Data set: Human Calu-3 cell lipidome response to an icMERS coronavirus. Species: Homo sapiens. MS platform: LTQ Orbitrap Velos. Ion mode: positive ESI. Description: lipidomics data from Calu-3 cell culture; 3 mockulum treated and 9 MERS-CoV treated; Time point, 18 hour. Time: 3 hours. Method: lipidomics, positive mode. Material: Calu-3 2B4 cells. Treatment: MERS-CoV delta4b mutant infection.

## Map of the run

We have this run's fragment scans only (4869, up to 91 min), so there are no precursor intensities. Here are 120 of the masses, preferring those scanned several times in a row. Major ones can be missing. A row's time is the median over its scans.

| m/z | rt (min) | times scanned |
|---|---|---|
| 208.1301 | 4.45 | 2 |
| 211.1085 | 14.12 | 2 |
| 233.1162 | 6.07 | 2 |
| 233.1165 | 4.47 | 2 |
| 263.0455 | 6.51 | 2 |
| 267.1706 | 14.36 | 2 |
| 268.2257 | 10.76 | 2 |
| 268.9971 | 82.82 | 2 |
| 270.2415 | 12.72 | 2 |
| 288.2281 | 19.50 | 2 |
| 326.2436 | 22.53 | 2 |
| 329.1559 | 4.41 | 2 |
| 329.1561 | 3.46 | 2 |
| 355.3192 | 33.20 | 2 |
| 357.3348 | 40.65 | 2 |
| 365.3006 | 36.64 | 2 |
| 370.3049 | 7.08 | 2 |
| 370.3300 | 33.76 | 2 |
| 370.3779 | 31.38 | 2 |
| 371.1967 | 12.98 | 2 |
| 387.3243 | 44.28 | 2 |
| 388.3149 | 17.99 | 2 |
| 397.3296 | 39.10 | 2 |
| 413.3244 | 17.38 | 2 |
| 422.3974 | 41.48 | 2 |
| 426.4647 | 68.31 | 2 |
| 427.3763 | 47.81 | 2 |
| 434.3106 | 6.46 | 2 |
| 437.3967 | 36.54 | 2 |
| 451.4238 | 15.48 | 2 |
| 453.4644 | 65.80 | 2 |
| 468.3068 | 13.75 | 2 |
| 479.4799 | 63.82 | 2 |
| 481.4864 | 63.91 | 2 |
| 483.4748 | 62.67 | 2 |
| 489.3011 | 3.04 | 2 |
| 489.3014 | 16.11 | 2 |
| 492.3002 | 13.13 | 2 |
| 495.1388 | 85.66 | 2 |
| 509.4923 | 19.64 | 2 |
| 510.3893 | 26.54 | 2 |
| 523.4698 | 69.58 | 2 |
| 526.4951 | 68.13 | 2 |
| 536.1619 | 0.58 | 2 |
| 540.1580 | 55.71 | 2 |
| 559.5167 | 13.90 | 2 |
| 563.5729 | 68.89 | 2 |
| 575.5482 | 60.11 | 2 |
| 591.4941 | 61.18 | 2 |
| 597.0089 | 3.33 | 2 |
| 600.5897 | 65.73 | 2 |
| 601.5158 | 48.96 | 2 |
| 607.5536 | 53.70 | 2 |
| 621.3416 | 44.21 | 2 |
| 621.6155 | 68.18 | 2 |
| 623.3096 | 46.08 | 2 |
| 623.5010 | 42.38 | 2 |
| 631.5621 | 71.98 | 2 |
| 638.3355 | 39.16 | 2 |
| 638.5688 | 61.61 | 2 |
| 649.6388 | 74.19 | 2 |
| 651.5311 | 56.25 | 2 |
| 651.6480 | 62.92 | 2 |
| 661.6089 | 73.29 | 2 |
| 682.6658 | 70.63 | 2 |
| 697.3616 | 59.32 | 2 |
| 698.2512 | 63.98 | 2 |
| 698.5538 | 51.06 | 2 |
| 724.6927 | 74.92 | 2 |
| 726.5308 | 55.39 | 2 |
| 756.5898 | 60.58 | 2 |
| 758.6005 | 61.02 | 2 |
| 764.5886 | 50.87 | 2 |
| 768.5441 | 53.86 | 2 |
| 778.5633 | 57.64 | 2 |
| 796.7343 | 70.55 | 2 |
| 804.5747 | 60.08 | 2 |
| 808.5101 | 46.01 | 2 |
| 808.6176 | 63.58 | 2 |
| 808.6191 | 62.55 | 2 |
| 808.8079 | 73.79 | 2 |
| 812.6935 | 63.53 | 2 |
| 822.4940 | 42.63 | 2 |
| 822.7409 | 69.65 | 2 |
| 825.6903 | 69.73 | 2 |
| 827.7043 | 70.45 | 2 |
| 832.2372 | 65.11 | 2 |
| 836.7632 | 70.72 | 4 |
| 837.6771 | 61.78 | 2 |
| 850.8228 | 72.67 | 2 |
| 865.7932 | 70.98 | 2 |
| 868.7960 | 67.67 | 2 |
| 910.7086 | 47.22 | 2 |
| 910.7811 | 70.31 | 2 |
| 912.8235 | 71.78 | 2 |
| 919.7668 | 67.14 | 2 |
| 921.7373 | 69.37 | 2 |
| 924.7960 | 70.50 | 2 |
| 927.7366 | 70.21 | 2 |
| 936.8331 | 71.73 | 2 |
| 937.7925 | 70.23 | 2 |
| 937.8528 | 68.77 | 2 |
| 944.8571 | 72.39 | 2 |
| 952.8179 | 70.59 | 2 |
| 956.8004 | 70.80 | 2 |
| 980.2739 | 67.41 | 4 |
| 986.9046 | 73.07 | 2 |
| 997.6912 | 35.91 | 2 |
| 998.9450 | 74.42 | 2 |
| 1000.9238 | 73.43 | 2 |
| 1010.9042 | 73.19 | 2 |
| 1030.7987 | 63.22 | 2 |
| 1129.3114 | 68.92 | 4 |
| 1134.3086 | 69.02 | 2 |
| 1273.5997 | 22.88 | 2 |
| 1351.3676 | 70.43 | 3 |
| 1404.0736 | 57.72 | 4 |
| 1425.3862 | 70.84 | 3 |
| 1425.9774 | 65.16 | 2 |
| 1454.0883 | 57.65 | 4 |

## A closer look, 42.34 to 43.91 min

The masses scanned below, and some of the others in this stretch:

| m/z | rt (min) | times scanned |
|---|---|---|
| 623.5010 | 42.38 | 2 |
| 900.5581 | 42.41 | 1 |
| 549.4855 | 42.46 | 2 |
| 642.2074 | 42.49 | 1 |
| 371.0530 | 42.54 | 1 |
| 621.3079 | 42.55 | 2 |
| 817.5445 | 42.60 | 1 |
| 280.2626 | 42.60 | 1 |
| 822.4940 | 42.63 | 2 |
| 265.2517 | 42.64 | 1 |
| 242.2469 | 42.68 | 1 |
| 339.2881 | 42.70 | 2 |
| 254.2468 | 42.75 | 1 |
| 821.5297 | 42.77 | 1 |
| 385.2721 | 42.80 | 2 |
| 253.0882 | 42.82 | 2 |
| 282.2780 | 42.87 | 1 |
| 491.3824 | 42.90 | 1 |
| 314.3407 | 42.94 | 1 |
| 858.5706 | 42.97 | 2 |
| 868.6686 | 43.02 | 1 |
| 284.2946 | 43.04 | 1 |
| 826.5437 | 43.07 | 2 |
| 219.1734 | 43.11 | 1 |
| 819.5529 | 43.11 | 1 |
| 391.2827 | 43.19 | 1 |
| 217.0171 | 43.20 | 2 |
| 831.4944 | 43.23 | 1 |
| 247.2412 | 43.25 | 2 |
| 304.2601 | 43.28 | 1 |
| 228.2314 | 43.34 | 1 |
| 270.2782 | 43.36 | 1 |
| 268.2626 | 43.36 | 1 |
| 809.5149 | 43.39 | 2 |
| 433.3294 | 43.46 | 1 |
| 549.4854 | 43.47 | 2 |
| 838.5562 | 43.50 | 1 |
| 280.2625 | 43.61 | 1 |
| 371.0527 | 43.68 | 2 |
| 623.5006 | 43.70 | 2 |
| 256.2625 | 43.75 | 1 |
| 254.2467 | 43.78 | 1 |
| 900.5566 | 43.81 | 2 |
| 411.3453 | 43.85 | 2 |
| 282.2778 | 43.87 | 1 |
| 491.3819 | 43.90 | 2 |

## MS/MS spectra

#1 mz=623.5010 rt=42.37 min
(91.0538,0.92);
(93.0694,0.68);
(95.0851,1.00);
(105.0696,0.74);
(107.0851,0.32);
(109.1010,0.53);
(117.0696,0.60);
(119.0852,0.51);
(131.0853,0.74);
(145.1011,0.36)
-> Likely formula C41H68O5 ([M+H-H2O]+, ion C41H67O4+).
Peak formulas, by exact mass: 91.0538 C7H7+; 93.0694 C7H9+; 95.0851 C7H11+; 105.0696 C8H9+; 107.0851 C8H11+; 109.1010 C8H13+; 117.0696 C9H9+; 119.0852 C9H11+; 131.0853 C10H11+; 145.1011 C11H13+

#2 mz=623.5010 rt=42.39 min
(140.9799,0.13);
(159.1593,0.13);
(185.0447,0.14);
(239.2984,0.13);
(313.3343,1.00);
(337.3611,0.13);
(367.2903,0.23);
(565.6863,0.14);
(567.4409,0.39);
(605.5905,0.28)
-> Ion formula C41H67O4+; adduct and structure open. A better scan would help confirm this. Some main peaks are unassigned, so the spectrum may be mixed.

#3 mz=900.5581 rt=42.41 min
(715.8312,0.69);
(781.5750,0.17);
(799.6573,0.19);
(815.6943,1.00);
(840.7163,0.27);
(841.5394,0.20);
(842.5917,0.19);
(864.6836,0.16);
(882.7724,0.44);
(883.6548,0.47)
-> Ion formula probably C47H83NO13P+. This ion alone may not settle the call. Some main peaks are unassigned, so the spectrum may be mixed.

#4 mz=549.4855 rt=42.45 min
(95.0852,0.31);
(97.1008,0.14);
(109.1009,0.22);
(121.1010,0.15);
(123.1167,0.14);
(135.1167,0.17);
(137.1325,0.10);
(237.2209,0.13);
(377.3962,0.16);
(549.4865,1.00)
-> Likely formula C35H66O5 ([M+H-H2O]+, ion C35H65O4+).
Peak formulas, by exact mass: 95.0852 C7H11+; 97.1008 C7H13+; 109.1009 C8H13+; 121.1010 C9H13+; 123.1167 C9H15+; 135.1167 C10H15+; 137.1325 C10H17+; 237.2209 C16H29O+; 549.4865 C35H65O4+ precursor

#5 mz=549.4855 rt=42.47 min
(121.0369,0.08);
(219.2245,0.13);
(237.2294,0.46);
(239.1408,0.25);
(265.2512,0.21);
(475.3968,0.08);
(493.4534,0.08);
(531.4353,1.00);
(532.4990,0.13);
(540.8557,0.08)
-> Ion formula C35H65O4+; adduct and structure open. A better scan would help confirm this.

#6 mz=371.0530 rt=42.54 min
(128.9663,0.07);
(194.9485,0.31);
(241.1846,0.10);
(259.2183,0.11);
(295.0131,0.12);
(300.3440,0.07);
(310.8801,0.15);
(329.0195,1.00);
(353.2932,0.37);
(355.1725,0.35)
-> Reads as metal adduct ion. A better scan would help confirm this.

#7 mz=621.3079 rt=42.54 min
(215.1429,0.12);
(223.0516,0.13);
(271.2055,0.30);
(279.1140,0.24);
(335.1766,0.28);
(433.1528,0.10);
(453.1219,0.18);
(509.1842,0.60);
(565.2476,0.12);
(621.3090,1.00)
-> Likely formula C33H50O7P2 ([M+H]+, ion C33H51O7P2+).
Peak formulas, by exact mass: 215.1429 C15H19O+; 223.0516 C11H12O3P+; 271.2055 C19H27O+; 279.1140 C15H20O3P+; 335.1766 C19H28O3P+; 433.1528 C19H31O7P2+; 453.1219 C21H27O7P2+; 509.1842 C25H35O7P2+; 565.2476 C29H43O7P2+ loss of C4H8; 621.3090 C33H51O7P2+ precursor

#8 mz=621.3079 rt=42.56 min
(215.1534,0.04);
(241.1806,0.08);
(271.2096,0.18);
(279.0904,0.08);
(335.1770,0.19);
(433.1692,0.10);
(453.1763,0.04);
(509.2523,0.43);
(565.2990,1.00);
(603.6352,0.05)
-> Ion formula C33H51O7P2+; adduct and structure open. A better scan would help confirm this. Some main peaks are unassigned, so the spectrum may be mixed.

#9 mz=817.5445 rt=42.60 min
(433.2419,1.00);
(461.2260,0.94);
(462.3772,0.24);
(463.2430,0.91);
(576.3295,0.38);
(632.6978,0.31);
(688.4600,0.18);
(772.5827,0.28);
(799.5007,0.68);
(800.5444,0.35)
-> Ion formula probably C46H78N2O8P+. A better scan would help confirm this.

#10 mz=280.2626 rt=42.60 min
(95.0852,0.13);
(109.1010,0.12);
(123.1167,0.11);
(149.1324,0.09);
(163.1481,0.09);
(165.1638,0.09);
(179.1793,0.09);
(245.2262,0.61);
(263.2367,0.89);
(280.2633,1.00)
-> Ion formula C18H34NO+; adduct and structure open.
Peak formulas, by exact mass: 95.0852 C7H11+; 109.1010 C8H13+; 123.1167 C9H15+; 149.1324 C11H17+; 163.1481 C12H19+; 165.1638 C12H21+; 179.1793 C13H23+; 245.2262 C18H29+ loss of H2O + NH3; 263.2367 C18H31O+ loss of NH3; 280.2633 C18H34NO+ precursor

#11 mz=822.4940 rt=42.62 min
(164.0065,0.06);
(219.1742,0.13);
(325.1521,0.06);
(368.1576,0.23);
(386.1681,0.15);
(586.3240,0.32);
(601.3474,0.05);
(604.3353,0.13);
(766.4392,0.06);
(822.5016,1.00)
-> Likely formula C48H69N3O7 ([M+Na]+, ion C48H69N3NaO7+).
Peak formulas, by exact mass: 164.0065 C4H3N3NaO3+; 219.1742 C15H23O+; 325.1521 C17H22N2NaO3+; 368.1576 C18H23N3NaO4+; 386.1681 C18H25N3NaO5+; 586.3240 C33H45N3NaO5+; 601.3474 C36H50NaO6+; 766.4392 C44H61N3NaO7+ loss of C4H8; 822.5016 C48H69N3NaO7+ precursor
Structure candidates for C48H69N3O7 [M+Na]+, most likely first: CC(C)(C)c1cc(Cn2c(=O)n(Cc3cc(C(C)(C)C)c(O)c(C(C)(C)C)c3)c(=O)n(Cc3cc(C(C)(C)C)c(O)c(C(C)(C)CO)c3)c2=O)cc(C(C)(C)C)c1O (in silico), p=7%; CC(C)(C)c1cc(Cn2c(=O)n(Cc3cc(C(C)(C)C)c(O)c(C(C)(C)C)c3)c(=O)n(C(O)c3cc(C(C)(C)C)c(O)c(C(C)(C)C)c3)c2=O)cc(C(C)(C)C)c1O (in silico), p=4%; CC(C)(C)c1cc(Cn2c(=O)n(Cc3cc(C(C)(C)C)c(O)c(C(C)(C)C)c3)c(=O)n(Cc3cc(C(C)(C)C)c(O)c(C(C)(C)C)c3O)c2=O)cc(C(C)(C)C)c1O (in silico), p=4%; something else, p=85%

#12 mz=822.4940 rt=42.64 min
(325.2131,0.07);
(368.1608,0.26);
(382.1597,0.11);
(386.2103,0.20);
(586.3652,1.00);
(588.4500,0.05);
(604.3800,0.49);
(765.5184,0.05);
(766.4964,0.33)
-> Ion formula probably C44H72NO13+. A better scan would help confirm this.

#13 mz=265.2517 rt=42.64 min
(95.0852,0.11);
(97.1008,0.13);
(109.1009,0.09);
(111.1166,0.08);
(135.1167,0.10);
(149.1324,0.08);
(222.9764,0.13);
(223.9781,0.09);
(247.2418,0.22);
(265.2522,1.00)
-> Ion formula C18H33O+; adduct and structure open.
Peak formulas, by exact mass: 95.0852 C7H11+; 97.1008 C7H13+; 109.1009 C8H13+; 111.1166 C8H15+; 135.1167 C10H15+; 149.1324 C11H17+; 247.2418 C18H31+ loss of H2O; 265.2522 C18H33O+ precursor

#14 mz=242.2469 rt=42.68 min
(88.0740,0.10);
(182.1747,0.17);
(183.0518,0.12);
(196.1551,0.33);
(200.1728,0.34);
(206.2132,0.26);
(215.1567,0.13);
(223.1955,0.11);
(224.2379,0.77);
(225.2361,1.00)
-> Ion formula probably C15H32NO+. Some main peaks are unassigned, so the spectrum may be mixed.

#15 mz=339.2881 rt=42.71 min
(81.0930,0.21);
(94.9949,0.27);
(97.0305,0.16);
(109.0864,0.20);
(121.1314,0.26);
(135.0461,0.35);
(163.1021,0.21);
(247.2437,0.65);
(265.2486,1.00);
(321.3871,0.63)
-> Ion formula C21H39O3+; adduct and structure open. A better scan would help confirm this. Some main peaks are unassigned, so the spectrum may be mixed.

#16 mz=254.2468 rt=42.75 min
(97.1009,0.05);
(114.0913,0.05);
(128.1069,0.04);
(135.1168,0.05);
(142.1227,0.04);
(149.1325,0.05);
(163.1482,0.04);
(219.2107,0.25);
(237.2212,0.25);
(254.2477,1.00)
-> Tentatively the lipid FA 16:1 amide (C16H31NO, [M+H]+).
Peak formulas, by exact mass: 97.1009 C7H13+; 114.0913 C6H12NO+; 128.1069 C7H14NO+; 135.1168 C10H15+; 142.1227 C8H16NO+; 219.2107 C16H27+ loss of H2O + NH3; 237.2212 C16H29O+ loss of NH3; 254.2477 C16H32NO+ precursor

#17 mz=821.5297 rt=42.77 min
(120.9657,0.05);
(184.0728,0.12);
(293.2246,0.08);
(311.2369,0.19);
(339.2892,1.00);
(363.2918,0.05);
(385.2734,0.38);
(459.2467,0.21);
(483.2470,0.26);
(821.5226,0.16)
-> Likely formula C46H77O10P ([M+H]+, ion C46H78O10P+).
Peak formulas, by exact mass: 293.2246 C15H34O3P+; 311.2369 C22H31O+; 339.2892 C21H39O3+; 385.2734 C25H37O3+; 821.5226 C46H78O10P+ precursor

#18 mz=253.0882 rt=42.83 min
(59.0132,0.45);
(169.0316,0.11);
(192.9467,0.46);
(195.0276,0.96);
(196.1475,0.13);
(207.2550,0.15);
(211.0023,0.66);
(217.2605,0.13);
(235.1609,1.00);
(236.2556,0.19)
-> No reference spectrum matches. Formula: undetermined. Fragments with one fitting formula: 59.0132 C2H3O2+.

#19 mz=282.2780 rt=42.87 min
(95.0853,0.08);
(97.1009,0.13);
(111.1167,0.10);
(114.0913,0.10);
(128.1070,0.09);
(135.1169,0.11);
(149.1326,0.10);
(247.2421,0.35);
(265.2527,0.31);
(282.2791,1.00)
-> Tentatively the lipid FA 18:1 amide (C18H35NO, [M+H]+).
Peak formulas, by exact mass: 95.0853 C7H11+; 97.1009 C7H13+; 111.1167 C8H15+; 114.0913 C6H12NO+; 128.1070 C7H14NO+; 135.1169 C10H15+; 149.1326 C11H17+; 247.2421 C18H31+ loss of H2O + NH3; 265.2527 C18H33O+ loss of NH3; 282.2791 C18H36NO+ precursor

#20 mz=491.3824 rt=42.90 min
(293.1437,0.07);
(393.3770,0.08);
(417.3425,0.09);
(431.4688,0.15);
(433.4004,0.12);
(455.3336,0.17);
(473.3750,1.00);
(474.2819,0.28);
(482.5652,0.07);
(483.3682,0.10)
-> Ion formula probably C29H51N2O4+.
Peak formulas, by exact mass: 473.3750 C29H49N2O3+ loss of H2O

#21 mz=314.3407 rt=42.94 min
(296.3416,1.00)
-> Ion formula probably C20H44NO+. A better scan would help confirm this.

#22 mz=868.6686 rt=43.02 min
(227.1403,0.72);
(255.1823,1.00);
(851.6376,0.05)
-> Ion formula C46H94NO13+; adduct and structure open. Class: Glycerolipids. A better scan would help confirm this.

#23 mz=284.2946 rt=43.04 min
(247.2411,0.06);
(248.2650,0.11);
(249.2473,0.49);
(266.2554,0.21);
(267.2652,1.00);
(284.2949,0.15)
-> Ion formula probably C18H38NO+.

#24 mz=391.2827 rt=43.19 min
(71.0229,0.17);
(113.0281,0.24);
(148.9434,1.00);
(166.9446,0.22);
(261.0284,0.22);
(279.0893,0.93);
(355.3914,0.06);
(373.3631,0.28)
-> Ion formula probably C24H39O4+. A better scan would help confirm this. Some main peaks are unassigned, so the spectrum may be mixed.

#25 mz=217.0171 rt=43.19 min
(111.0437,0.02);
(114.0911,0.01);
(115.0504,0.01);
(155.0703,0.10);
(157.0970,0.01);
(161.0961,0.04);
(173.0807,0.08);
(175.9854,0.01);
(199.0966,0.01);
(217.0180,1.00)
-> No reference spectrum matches. Formula: undetermined.

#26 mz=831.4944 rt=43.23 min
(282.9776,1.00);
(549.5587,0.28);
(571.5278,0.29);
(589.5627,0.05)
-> Probably PI 32:1, C41H77O13P, as [M+Na]+. A better scan would help confirm this.
Peak formulas, by exact mass: 549.5587 C37H73O2+; 571.5278 C35H71O5+

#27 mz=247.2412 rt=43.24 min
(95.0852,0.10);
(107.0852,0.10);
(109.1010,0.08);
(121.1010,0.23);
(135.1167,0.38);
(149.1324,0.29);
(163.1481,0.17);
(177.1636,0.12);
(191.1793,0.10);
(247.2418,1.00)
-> Ion formula C18H31+; adduct and structure open.
Peak formulas, by exact mass: 95.0852 C7H11+; 107.0852 C8H11+; 109.1010 C8H13+; 121.1010 C9H13+; 135.1167 C10H15+; 149.1324 C11H17+ loss of C7H14; 163.1481 C12H19+ loss of C6H12; 177.1636 C13H21+ loss of C5H10; 191.1793 C14H23+ loss of C4H8; 247.2418 C18H31+ precursor

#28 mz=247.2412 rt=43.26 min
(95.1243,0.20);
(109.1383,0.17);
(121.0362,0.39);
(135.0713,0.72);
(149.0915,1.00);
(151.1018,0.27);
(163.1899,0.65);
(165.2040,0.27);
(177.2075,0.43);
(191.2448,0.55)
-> Ion formula C18H31+; adduct and structure open. A better scan would help confirm this. Some main peaks are unassigned, so the spectrum may be mixed.

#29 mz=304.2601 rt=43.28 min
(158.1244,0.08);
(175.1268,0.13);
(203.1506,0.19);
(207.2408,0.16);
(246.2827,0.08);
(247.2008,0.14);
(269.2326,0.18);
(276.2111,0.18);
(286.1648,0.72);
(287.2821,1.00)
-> Ion formula C18H35NNaO+; adduct and structure open. This ion alone may not settle the call. Some main peaks are unassigned, so the spectrum may be mixed.

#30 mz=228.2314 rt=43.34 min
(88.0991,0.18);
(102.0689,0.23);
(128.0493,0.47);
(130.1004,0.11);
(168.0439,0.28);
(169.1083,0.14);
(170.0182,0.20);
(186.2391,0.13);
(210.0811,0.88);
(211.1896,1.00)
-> Ion formula probably C14H30NO+. A better scan would help confirm this. Some main peaks are unassigned, so the spectrum may be mixed.

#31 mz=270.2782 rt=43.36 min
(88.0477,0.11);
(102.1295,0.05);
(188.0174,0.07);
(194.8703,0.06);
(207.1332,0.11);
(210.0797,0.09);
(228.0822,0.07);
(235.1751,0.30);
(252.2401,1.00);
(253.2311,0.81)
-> Ion formula probably C17H36NO+. A better scan would help confirm this. Some main peaks are unassigned, so the spectrum may be mixed.

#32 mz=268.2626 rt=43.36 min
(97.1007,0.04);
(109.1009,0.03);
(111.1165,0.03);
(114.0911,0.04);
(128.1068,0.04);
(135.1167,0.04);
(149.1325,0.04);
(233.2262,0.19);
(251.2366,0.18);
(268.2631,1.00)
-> Probably FA 17:1 amide, C17H33NO, as [M+H]+.
Peak formulas, by exact mass: 97.1007 C7H13+; 109.1009 C8H13+; 111.1165 C8H15+; 114.0911 C6H12NO+; 128.1068 C7H14NO+; 135.1167 C10H15+; 233.2262 C17H29+ loss of H2O + NH3; 251.2366 C17H31O+ loss of NH3; 268.2631 C17H34NO+ precursor

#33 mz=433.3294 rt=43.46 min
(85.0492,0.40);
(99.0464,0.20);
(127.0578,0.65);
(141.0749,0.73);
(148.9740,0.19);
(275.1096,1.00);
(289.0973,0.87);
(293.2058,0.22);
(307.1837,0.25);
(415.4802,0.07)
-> Ion formula probably C27H45O4+. A better scan would help confirm this. Some main peaks are unassigned, so the spectrum may be mixed.

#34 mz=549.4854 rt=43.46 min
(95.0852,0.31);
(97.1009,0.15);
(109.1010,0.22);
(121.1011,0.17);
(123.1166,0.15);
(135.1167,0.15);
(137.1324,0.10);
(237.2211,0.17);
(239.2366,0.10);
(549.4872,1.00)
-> Ion formula C35H65O4+; adduct and structure open.
Peak formulas, by exact mass: 95.0852 C7H11+; 97.1009 C7H13+; 109.1010 C8H13+; 121.1011 C9H13+; 123.1166 C9H15+; 135.1167 C10H15+; 137.1324 C10H17+; 237.2211 C16H29O+; 239.2366 C16H31O+; 549.4872 C35H65O4+ precursor

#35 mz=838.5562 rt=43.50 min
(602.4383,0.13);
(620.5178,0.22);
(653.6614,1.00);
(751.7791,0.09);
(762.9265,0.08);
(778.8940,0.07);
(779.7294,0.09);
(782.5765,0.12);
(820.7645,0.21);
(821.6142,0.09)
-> Ion formula probably C46H81NO10P+. Some main peaks are unassigned, so the spectrum may be mixed.

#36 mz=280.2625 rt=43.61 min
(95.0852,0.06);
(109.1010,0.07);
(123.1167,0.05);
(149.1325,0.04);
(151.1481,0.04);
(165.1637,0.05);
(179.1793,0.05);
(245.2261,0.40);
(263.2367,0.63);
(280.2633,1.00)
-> Ion formula C18H34NO+; adduct and structure open.
Peak formulas, by exact mass: 95.0852 C7H11+; 109.1010 C8H13+; 123.1167 C9H15+; 149.1325 C11H17+; 151.1481 C11H19+; 165.1637 C12H21+; 179.1793 C13H23+; 245.2261 C18H29+ loss of H2O + NH3; 263.2367 C18H31O+ loss of NH3; 280.2633 C18H34NO+ precursor

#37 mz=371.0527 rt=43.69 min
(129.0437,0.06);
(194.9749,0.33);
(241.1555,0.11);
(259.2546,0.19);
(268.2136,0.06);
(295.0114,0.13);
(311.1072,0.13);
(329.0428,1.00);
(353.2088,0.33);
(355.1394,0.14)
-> Reads as metal adduct ion. A better scan would help confirm this.

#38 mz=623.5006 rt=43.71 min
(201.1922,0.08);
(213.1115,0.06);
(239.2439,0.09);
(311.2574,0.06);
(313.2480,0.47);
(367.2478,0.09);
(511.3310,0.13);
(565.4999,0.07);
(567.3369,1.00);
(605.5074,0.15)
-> Ion formula probably C41H67O4+. Some main peaks are unassigned, so the spectrum may be mixed.

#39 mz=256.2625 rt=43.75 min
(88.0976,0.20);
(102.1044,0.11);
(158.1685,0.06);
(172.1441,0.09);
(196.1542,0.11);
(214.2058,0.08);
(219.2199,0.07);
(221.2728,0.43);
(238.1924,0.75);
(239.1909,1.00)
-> Ion formula probably C16H34NO+. A better scan would help confirm this. Some main peaks are unassigned, so the spectrum may be mixed.

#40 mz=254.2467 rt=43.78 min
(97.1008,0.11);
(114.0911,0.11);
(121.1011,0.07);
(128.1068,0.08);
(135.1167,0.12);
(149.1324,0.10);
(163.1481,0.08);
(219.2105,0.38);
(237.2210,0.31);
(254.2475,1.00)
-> Likely formula C16H31NO ([M+H]+, ion C16H32NO+). Class: Fatty Acyls.
Peak formulas, by exact mass: 97.1008 C7H13+; 114.0911 C6H12NO+; 121.1011 C9H13+; 128.1068 C7H14NO+; 135.1167 C10H15+; 219.2105 C16H27+ loss of H2O + NH3; 237.2210 C16H29O+ loss of NH3; 254.2475 C16H32NO+ precursor

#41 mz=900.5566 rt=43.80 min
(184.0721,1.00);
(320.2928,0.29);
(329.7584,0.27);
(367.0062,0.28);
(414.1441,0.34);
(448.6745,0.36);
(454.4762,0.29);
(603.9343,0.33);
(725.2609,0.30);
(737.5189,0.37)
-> Ion formula C47H83NO13P+; adduct and structure open. This ion alone may not settle the call.
Peak formulas, by exact mass: 367.0062 C11H12O12P+; 737.5189 C42H73O10+

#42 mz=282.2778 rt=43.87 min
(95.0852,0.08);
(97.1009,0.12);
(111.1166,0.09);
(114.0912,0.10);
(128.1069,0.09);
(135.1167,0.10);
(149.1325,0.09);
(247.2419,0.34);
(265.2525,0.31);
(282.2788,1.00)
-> C18H35NO, seen as [M+H]+: FA 18:1 amide.
Peak formulas, by exact mass: 95.0852 C7H11+; 97.1009 C7H13+; 111.1166 C8H15+; 114.0912 C6H12NO+; 128.1069 C7H14NO+; 135.1167 C10H15+; 149.1325 C11H17+; 247.2419 C18H31+ loss of H2O + NH3; 265.2525 C18H33O+ loss of NH3; 282.2788 C18H36NO+ precursor

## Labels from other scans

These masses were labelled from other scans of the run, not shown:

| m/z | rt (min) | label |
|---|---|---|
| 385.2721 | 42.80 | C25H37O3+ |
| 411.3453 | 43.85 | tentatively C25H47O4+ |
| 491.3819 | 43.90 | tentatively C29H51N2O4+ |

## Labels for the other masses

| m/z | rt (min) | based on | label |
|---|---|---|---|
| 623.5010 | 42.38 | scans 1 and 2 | probably C41H68O5 [M+H-H2O]+ |
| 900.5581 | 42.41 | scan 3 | tentatively C47H83NO13P+ (the spectrum may be mixed) |
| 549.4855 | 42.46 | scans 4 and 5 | probably C35H66O5 [M+H-H2O]+ |
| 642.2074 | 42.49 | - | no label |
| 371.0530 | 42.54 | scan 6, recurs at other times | probably a metal adduct ion (perhaps background, or a peak's tail) |
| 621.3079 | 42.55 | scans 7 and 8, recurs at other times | probably C33H50O7P2 [M+H]+ (perhaps background, or a peak's tail) |
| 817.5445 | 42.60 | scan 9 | tentatively C46H78N2O8P+ |
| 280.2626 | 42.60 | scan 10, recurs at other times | C18H34NO+ (perhaps background, or a peak's tail) |
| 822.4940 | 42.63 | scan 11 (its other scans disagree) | probably C48H69N3O7 [M+Na]+ |
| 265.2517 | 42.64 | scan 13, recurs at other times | C18H33O+ (perhaps background, or a peak's tail) |
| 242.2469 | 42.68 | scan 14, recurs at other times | tentatively C15H32NO+ (the spectrum may be mixed) (perhaps background, or a peak's tail) |
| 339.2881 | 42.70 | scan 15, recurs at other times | probably C21H39O3+ (the spectrum may be mixed) (perhaps background, or a peak's tail) |
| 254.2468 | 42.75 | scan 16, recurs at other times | tentatively FA 16:1 amide, C16H31NO [M+H]+ (perhaps background, or a peak's tail) |
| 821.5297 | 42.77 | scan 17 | probably C46H77O10P [M+H]+ |
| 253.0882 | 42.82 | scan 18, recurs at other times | no label (perhaps background, or a peak's tail) |
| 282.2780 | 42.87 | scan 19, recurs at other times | tentatively FA 18:1 amide, C18H35NO [M+H]+, usually a lab contaminant (perhaps background, or a peak's tail) |
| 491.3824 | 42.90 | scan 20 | tentatively C29H51N2O4+ |
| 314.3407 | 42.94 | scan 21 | tentatively C20H44NO+ |
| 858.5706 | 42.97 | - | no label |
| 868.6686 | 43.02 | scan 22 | probably C46H94NO13+ |
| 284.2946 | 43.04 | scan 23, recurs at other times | tentatively C18H38NO+ (perhaps background, or a peak's tail) |
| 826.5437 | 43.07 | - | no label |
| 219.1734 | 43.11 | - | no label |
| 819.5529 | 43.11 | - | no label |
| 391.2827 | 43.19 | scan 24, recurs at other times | tentatively C24H39O4+ (the spectrum may be mixed) (perhaps background, or a peak's tail) |
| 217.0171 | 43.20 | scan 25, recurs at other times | no label (perhaps background, or a peak's tail) |
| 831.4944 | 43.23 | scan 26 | likely PI 32:1, C41H77O13P [M+Na]+ |
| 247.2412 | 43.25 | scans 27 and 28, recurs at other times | C18H31+ (perhaps background, or a peak's tail) |
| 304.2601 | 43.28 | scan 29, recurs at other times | probably C18H35NNaO+ (the spectrum may be mixed) (perhaps background, or a peak's tail) |
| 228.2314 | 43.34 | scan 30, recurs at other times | tentatively C14H30NO+ (the spectrum may be mixed) (perhaps background, or a peak's tail) |
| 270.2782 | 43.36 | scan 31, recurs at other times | tentatively C17H36NO+ (the spectrum may be mixed) (perhaps background, or a peak's tail) |
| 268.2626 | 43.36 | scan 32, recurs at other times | likely FA 17:1 amide, C17H33NO [M+H]+, usually a lab contaminant (perhaps background, or a peak's tail) |
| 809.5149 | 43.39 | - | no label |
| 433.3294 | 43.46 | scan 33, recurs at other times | tentatively C27H45O4+ (the spectrum may be mixed) (perhaps background, or a peak's tail) |
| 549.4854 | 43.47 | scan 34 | C35H65O4+ |
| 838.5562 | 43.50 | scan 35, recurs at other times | tentatively C46H81NO10P+ (the spectrum may be mixed) (perhaps background, or a peak's tail) |
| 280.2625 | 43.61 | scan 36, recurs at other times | C18H34NO+ (perhaps background, or a peak's tail) |
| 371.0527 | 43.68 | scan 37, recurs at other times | probably a metal adduct ion (perhaps background, or a peak's tail) |
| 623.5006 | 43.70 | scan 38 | tentatively C41H67O4+ (the spectrum may be mixed) |
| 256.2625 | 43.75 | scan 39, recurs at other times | tentatively C16H34NO+ (the spectrum may be mixed) (perhaps background, or a peak's tail) |
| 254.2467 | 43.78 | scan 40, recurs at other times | probably C16H31NO [M+H]+ (perhaps background, or a peak's tail) |
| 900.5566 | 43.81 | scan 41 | probably C47H83NO13P+ |
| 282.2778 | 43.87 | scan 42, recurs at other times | putatively FA 18:1 amide, C18H35NO [M+H]+, usually a lab contaminant (perhaps background, or a peak's tail) |